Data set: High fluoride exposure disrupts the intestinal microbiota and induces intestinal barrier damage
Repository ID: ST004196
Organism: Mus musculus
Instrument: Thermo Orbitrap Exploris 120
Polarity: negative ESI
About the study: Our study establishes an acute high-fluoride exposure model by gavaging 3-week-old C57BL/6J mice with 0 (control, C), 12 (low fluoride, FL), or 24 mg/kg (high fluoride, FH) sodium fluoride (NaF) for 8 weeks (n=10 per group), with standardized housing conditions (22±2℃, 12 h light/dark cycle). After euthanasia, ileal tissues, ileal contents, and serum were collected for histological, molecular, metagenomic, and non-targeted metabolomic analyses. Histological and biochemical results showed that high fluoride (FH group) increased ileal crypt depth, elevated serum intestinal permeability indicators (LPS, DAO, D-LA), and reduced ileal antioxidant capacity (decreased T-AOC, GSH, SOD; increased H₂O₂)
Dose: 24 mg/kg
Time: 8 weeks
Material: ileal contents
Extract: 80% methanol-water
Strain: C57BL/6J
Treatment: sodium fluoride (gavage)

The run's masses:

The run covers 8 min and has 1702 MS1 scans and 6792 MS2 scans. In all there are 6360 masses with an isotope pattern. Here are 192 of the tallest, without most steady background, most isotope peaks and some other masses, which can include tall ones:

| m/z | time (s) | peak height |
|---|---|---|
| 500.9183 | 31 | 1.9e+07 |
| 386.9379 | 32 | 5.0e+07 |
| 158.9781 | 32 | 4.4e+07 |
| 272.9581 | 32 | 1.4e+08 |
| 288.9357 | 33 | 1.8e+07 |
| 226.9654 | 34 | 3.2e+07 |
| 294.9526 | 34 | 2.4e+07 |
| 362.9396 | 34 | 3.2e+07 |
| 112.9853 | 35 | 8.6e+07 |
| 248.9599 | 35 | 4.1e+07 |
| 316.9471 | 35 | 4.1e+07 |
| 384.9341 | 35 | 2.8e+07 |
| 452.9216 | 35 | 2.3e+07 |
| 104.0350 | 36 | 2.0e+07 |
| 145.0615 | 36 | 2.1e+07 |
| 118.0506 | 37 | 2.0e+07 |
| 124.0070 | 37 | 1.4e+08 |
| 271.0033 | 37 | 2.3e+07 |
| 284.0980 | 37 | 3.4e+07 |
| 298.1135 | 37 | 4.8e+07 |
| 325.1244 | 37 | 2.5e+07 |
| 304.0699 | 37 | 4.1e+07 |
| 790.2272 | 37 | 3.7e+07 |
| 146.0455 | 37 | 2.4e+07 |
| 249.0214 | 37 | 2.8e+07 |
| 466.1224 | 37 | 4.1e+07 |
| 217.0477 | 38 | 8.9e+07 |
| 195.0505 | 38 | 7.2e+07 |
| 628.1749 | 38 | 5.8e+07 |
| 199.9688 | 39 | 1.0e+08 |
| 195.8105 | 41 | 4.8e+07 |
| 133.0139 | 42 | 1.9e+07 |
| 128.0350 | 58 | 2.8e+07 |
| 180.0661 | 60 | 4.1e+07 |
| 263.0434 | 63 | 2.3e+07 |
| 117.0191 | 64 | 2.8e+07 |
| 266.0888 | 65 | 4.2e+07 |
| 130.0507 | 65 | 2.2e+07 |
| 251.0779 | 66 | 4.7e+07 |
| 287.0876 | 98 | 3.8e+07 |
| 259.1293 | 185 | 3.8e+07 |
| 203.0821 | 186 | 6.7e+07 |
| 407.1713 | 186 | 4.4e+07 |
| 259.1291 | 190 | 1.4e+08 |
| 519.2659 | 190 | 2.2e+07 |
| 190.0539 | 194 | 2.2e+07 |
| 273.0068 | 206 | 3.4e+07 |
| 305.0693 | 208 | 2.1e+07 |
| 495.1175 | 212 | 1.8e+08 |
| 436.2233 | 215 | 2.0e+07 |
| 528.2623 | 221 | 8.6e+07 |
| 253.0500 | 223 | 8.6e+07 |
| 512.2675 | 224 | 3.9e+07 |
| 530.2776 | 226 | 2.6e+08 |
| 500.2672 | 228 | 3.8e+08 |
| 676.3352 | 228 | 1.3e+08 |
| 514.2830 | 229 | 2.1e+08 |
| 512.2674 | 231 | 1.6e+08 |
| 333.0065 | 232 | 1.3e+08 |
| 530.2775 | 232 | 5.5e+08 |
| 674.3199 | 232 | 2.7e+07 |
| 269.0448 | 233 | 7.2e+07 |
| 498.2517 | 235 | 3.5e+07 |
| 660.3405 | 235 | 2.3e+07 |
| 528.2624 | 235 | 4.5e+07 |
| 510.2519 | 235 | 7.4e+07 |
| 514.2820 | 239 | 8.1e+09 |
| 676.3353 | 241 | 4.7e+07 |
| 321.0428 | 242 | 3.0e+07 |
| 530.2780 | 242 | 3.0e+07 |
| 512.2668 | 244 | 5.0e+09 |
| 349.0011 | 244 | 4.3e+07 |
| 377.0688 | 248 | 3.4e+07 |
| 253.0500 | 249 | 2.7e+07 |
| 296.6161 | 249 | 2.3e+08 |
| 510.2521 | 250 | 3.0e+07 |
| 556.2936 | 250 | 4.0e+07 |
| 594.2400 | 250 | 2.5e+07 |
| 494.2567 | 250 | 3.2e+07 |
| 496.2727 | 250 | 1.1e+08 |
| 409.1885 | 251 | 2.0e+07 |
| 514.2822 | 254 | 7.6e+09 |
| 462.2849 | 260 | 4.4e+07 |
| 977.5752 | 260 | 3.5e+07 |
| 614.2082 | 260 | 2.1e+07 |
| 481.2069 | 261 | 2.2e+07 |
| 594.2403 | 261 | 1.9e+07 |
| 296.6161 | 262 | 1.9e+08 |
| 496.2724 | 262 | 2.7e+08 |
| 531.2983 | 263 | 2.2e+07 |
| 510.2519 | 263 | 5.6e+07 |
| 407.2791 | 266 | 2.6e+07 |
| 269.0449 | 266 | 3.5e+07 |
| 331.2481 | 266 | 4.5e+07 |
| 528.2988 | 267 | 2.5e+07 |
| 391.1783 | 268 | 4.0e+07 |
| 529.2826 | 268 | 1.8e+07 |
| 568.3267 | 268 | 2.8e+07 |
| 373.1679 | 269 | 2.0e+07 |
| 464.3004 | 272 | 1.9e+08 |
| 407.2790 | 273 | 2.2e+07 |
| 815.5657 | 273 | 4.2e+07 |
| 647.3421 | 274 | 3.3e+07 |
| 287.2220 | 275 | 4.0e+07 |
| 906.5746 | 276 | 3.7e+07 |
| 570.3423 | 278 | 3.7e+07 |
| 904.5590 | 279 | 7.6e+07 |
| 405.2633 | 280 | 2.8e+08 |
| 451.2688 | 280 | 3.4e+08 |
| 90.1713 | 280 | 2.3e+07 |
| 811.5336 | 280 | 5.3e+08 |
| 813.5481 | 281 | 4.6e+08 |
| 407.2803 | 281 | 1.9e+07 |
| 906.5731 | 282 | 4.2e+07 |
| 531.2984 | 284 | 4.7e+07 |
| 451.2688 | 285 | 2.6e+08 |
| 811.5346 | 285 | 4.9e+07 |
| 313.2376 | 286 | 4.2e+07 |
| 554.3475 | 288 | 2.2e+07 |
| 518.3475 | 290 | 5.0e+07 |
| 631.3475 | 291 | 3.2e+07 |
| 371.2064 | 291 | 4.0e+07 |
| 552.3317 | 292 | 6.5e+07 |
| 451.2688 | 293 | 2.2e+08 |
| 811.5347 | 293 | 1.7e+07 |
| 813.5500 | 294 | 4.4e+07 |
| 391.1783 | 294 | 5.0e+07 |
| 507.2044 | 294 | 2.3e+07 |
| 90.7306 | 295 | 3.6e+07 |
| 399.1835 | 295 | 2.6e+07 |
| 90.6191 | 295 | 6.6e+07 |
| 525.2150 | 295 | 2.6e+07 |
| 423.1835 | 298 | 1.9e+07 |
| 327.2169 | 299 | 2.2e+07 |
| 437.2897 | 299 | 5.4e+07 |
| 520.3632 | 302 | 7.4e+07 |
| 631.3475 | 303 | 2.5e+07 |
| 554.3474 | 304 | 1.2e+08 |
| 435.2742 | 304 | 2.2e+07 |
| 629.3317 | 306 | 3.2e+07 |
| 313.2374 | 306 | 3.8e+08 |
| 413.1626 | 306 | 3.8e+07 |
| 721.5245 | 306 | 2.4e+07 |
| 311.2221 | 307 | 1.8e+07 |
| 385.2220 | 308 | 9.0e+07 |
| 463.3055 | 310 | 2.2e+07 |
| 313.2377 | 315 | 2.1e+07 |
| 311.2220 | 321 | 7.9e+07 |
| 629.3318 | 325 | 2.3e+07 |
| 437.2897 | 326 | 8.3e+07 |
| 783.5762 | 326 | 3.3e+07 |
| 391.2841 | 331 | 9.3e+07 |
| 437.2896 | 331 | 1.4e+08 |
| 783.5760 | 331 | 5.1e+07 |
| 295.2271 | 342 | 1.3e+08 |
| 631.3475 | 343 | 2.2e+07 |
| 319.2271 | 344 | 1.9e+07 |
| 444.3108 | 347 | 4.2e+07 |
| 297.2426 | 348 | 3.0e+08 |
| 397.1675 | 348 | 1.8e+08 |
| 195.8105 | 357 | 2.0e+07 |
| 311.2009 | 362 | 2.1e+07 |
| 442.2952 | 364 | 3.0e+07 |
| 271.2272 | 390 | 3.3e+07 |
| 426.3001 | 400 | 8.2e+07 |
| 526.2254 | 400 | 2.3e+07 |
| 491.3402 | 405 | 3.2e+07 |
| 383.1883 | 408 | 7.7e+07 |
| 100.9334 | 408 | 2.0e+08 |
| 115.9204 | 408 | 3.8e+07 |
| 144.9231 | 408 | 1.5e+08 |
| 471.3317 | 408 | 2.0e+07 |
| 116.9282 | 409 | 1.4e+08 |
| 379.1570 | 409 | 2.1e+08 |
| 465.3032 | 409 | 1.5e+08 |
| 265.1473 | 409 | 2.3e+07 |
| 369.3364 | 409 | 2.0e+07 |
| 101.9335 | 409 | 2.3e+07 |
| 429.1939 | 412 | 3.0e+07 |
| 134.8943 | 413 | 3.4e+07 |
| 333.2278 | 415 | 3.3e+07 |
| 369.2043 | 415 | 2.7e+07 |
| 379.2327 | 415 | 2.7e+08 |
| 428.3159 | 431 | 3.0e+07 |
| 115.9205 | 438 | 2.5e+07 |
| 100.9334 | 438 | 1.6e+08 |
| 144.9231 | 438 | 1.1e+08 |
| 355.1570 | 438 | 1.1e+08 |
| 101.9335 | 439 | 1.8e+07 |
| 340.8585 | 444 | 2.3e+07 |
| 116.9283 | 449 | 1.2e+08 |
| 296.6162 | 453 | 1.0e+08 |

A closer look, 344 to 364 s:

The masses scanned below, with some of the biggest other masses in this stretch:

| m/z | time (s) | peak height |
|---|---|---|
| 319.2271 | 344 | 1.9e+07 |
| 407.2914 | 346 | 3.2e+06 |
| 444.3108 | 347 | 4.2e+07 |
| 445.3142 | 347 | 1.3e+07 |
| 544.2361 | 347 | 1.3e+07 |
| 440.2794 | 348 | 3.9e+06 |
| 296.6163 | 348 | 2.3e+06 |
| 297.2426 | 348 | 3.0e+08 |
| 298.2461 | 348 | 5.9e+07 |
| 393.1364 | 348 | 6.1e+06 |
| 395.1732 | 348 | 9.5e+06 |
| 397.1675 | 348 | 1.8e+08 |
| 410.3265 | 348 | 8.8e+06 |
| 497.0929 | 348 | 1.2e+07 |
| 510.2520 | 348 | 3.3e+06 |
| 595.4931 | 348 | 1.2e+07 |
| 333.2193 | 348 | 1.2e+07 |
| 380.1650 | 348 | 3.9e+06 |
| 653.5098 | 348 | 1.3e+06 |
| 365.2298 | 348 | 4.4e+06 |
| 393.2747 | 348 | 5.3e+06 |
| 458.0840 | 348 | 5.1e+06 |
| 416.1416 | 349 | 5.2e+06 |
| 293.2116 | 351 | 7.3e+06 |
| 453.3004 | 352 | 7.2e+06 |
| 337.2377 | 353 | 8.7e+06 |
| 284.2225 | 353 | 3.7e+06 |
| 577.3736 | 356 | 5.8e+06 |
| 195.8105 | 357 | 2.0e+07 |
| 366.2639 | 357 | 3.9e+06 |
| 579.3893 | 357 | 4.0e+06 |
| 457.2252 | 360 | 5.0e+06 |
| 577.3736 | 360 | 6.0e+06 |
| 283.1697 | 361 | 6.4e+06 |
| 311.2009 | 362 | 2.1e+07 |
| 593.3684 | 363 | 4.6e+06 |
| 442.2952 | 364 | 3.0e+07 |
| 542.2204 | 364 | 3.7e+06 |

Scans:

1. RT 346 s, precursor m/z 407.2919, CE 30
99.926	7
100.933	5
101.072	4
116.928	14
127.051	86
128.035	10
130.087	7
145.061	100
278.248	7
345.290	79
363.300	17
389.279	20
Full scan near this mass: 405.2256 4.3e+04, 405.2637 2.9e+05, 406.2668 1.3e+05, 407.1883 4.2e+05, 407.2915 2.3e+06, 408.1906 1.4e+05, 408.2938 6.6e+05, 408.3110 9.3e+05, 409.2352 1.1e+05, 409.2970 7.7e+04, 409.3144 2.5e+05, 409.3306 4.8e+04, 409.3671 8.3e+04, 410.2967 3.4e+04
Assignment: Fragments with one fitting formula: 145.061 C5H9N2O3-, 130.087 C6H12NO2-, 128.035 C5H6NO3-, 127.051 C5H7N2O2-. Formula: undetermined. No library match.

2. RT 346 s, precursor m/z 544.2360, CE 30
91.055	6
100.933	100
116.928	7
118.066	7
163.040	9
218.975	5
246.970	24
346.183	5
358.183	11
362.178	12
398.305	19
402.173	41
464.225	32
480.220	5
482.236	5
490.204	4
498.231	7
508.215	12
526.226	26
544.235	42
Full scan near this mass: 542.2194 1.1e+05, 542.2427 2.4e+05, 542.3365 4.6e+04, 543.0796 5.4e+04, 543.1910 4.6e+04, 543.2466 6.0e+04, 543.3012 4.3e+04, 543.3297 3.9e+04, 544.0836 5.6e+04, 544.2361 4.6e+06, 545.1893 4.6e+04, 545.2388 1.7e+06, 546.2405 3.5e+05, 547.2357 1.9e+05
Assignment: Precursor loses H2O to 526.226, 2 H2O to 508.215. Fragments with one fitting formula: 118.066 C8H8N-, 91.055 C7H7-. Formula: undetermined. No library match.

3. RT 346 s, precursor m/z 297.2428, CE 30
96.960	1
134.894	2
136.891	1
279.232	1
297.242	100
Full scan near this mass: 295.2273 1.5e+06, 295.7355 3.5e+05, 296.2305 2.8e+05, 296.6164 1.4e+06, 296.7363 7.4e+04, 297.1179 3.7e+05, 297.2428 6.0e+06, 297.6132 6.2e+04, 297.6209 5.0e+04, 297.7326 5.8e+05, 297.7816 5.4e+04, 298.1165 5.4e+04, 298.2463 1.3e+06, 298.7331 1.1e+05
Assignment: The ion is C18H33O3-.

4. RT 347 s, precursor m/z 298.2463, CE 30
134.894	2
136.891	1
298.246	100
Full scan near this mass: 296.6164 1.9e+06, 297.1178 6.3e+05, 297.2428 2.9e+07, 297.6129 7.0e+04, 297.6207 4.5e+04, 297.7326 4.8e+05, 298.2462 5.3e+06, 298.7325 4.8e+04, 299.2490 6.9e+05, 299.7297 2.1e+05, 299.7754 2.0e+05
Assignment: The ion is C18H33O3-. The selected precursor is its M+1 isotope peak.

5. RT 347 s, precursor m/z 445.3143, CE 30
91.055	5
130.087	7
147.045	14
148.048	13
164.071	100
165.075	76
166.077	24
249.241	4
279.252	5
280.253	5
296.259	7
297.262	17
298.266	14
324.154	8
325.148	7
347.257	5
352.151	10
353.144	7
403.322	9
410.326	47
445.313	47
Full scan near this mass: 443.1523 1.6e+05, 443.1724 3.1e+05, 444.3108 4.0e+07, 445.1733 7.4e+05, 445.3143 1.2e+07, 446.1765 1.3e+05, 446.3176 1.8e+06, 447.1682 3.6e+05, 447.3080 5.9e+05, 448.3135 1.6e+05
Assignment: The ion is C27H42NO4-. The selected precursor is its M+1 isotope peak.

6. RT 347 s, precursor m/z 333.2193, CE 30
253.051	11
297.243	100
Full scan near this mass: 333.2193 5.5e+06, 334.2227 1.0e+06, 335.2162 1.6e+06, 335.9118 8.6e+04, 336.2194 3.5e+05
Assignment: Elutes with scan 3, and together they fit one molecule, C18H34O3, as [M-H]- there and [M+Cl]- here. So this ion is probably C18H34ClO3-.
Annotated peaks:
  297.243 = C18H33O3- (loss of HCl)

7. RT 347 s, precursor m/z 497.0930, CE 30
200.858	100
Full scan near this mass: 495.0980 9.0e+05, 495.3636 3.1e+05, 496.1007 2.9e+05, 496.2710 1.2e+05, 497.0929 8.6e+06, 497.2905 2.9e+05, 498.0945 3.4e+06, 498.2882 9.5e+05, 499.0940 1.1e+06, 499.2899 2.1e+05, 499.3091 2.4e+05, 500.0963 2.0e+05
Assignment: Reads as inorganic or metal-containing ion. Estimated probability 0.80.

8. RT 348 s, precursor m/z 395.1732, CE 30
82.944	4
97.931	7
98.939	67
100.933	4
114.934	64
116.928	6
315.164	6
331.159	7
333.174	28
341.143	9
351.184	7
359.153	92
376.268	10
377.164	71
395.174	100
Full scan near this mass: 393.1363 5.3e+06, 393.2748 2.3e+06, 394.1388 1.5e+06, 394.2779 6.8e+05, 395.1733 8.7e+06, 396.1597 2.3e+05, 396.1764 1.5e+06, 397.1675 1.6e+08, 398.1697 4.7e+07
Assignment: Precursor loses H2O to 377.164, 2 H2O to 359.153. Formula: undetermined. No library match.

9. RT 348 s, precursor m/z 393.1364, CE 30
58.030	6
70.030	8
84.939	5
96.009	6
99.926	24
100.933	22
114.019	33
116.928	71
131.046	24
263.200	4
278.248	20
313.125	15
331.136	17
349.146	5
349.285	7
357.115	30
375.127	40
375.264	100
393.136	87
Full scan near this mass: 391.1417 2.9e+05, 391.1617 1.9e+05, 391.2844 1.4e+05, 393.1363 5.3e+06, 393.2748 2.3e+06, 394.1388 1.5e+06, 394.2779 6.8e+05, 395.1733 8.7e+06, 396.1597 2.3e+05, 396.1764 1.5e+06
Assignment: Precursor loses H2O to 375.127, 2 H2O to 357.115. Fragments with one fitting formula: 114.019 C4H4NO3-, 96.009 C4H2NO2-, 70.030 C3H4NO-, 58.030 C2H4NO-. Formula: undetermined. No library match.

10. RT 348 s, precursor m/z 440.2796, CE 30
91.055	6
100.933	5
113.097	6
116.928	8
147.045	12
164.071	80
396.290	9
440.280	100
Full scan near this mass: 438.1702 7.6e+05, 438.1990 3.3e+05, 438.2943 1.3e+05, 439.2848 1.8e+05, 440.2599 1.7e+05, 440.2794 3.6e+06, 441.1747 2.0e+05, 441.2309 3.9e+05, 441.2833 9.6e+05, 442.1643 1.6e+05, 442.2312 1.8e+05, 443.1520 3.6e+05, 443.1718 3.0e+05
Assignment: The ion is C27H38NO4-. Estimated probability 1.00.
Annotated peaks:
  91.055 = C7H7-
  113.097 = C7H13O-
  147.045 = C9H7O2-
  164.071 = C9H10NO2-
  396.290 = C26H38NO2- (loss of CO2)
  440.280 = C27H38NO4- (precursor)

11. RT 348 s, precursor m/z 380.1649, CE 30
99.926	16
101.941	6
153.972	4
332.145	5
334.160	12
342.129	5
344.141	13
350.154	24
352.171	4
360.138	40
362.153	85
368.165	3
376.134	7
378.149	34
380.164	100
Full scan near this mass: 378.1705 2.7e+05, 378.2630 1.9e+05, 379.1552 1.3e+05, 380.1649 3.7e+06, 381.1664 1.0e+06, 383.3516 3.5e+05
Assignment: Precursor ion composition C26H22NO2-; no structure assigned.
Annotated peaks:
  332.145 = C25H18N- (loss of CH4O2)
  334.160 = C25H20N- (loss of CH2O2)
  350.154 = C25H20NO- (loss of CH2O)
  352.171 = C25H22NO- (loss of CO)
  362.153 = C26H20NO- (loss of H2O)
  380.164 = C26H22NO2- (precursor)

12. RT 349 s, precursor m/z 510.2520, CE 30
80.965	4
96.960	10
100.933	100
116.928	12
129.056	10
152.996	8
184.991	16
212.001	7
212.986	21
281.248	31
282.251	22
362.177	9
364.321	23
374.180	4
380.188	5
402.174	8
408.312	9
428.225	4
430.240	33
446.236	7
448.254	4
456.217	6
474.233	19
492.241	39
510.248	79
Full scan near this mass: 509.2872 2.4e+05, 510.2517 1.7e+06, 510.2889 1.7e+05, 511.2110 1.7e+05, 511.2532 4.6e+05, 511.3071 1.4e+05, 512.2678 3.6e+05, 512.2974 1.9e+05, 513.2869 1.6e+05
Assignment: Precursor loses H2O to 492.241. Fragments with one fitting formula: 129.056 C6H9O3-. Formula: undetermined. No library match.

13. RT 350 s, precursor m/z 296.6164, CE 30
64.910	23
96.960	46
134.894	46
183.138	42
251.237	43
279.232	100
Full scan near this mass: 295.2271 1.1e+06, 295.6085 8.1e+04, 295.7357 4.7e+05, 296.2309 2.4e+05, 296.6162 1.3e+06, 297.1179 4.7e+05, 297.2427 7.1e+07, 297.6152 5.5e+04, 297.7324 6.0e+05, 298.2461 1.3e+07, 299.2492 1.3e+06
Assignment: Reads as inorganic or metal-containing ion. A better scan would help confirm this. Estimated probability 0.78. The spectrum may be mixed.

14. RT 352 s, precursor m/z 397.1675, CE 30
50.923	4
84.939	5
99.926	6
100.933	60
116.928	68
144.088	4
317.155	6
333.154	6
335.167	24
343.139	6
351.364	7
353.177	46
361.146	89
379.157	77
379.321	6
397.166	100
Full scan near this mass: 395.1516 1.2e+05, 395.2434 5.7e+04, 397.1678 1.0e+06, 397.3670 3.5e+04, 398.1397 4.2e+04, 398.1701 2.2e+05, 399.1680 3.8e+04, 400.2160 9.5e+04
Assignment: Precursor loses H2O to 379.157, 2 H2O to 361.146, CO2 to 353.177. Formula: undetermined. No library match.

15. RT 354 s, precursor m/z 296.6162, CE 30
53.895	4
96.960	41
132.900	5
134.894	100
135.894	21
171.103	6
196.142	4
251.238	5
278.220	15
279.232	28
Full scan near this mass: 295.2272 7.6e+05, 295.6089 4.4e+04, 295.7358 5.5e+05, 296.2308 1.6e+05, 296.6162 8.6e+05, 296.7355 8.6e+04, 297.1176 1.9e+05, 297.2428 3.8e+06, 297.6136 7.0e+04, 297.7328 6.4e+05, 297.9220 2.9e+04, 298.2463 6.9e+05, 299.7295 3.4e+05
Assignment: Reads as inorganic or metal-containing ion. Estimated probability 0.80. The spectrum may be mixed.

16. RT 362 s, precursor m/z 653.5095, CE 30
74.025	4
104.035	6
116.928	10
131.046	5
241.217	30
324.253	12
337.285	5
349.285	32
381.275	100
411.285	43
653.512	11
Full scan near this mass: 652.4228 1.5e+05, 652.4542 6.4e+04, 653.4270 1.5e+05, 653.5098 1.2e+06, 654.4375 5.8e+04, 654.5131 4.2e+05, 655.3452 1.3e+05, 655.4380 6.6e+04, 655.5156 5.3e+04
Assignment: The ion is C37H69N2O7-. Estimated probability 1.00.
Annotated peaks:
  74.025 = C2H4NO2-
  104.035 = C3H6NO3-
  131.046 = C4H7N2O3-
  241.217 = C15H29O2-
  324.253 = C19H34NO3-
  337.285 = C20H37N2O2-
  349.285 = C21H37N2O2-
  381.275 = C21H37N2O4-
  411.285 = C22H39N2O5-
  653.512 = C37H69N2O7- (precursor)

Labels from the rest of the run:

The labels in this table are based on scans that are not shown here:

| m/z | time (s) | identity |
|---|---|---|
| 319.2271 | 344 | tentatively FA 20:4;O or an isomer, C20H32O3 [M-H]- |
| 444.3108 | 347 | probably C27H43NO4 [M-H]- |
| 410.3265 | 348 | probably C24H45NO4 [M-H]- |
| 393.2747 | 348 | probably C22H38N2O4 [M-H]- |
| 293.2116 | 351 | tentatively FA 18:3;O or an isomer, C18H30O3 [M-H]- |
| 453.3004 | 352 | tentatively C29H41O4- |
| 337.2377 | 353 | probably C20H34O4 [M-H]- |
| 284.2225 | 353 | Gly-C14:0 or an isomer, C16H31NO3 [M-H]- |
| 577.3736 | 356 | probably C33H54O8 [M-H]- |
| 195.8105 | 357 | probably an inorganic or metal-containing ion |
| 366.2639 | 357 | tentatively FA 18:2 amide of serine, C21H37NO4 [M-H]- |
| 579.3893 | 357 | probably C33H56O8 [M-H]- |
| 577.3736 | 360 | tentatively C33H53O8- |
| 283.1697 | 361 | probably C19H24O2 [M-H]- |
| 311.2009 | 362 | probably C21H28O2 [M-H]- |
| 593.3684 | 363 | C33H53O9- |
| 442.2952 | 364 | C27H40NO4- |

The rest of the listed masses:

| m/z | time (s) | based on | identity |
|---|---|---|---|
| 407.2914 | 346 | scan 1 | no label |
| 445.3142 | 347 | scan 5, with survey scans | probably an isotope peak of 444.3108 |
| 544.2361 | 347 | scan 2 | no label |
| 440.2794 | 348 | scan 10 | C27H38NO4- |
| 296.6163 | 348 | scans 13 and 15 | probably an inorganic or metal-containing ion |
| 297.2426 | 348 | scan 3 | probably C18H33O3-, which with 333.2193, 365.2298 and 595.4931 fits [M-H]- of C18H34O3 |
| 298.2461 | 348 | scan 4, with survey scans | probably an isotope peak of 297.2426 |
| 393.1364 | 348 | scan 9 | no label |
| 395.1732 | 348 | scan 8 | no label |
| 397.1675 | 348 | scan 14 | no label |
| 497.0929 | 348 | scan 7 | probably an inorganic or metal-containing ion |
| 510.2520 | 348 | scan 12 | no label |
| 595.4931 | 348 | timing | probably [2M-H]- of the molecule that gives 297.2426 (C18H34O3) |
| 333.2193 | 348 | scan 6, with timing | probably [M+Cl]- of the molecule that gives 297.2426 (C18H34O3) |
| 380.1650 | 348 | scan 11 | C26H22NO2- |
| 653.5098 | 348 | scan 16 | C37H69N2O7- |
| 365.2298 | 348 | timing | probably [M-H+HCOONa]- of the molecule that gives 297.2426 (C18H34O3) |
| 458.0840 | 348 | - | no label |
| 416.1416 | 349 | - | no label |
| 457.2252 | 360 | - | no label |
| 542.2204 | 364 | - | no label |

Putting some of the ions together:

- At 348 s, 4 masses probably come from one molecule, C18H34O3: 297.2426 [M-H]-, 333.2193 [M+Cl]-, 365.2298 [M-H+HCOONa]- and 595.4931 [2M-H]-.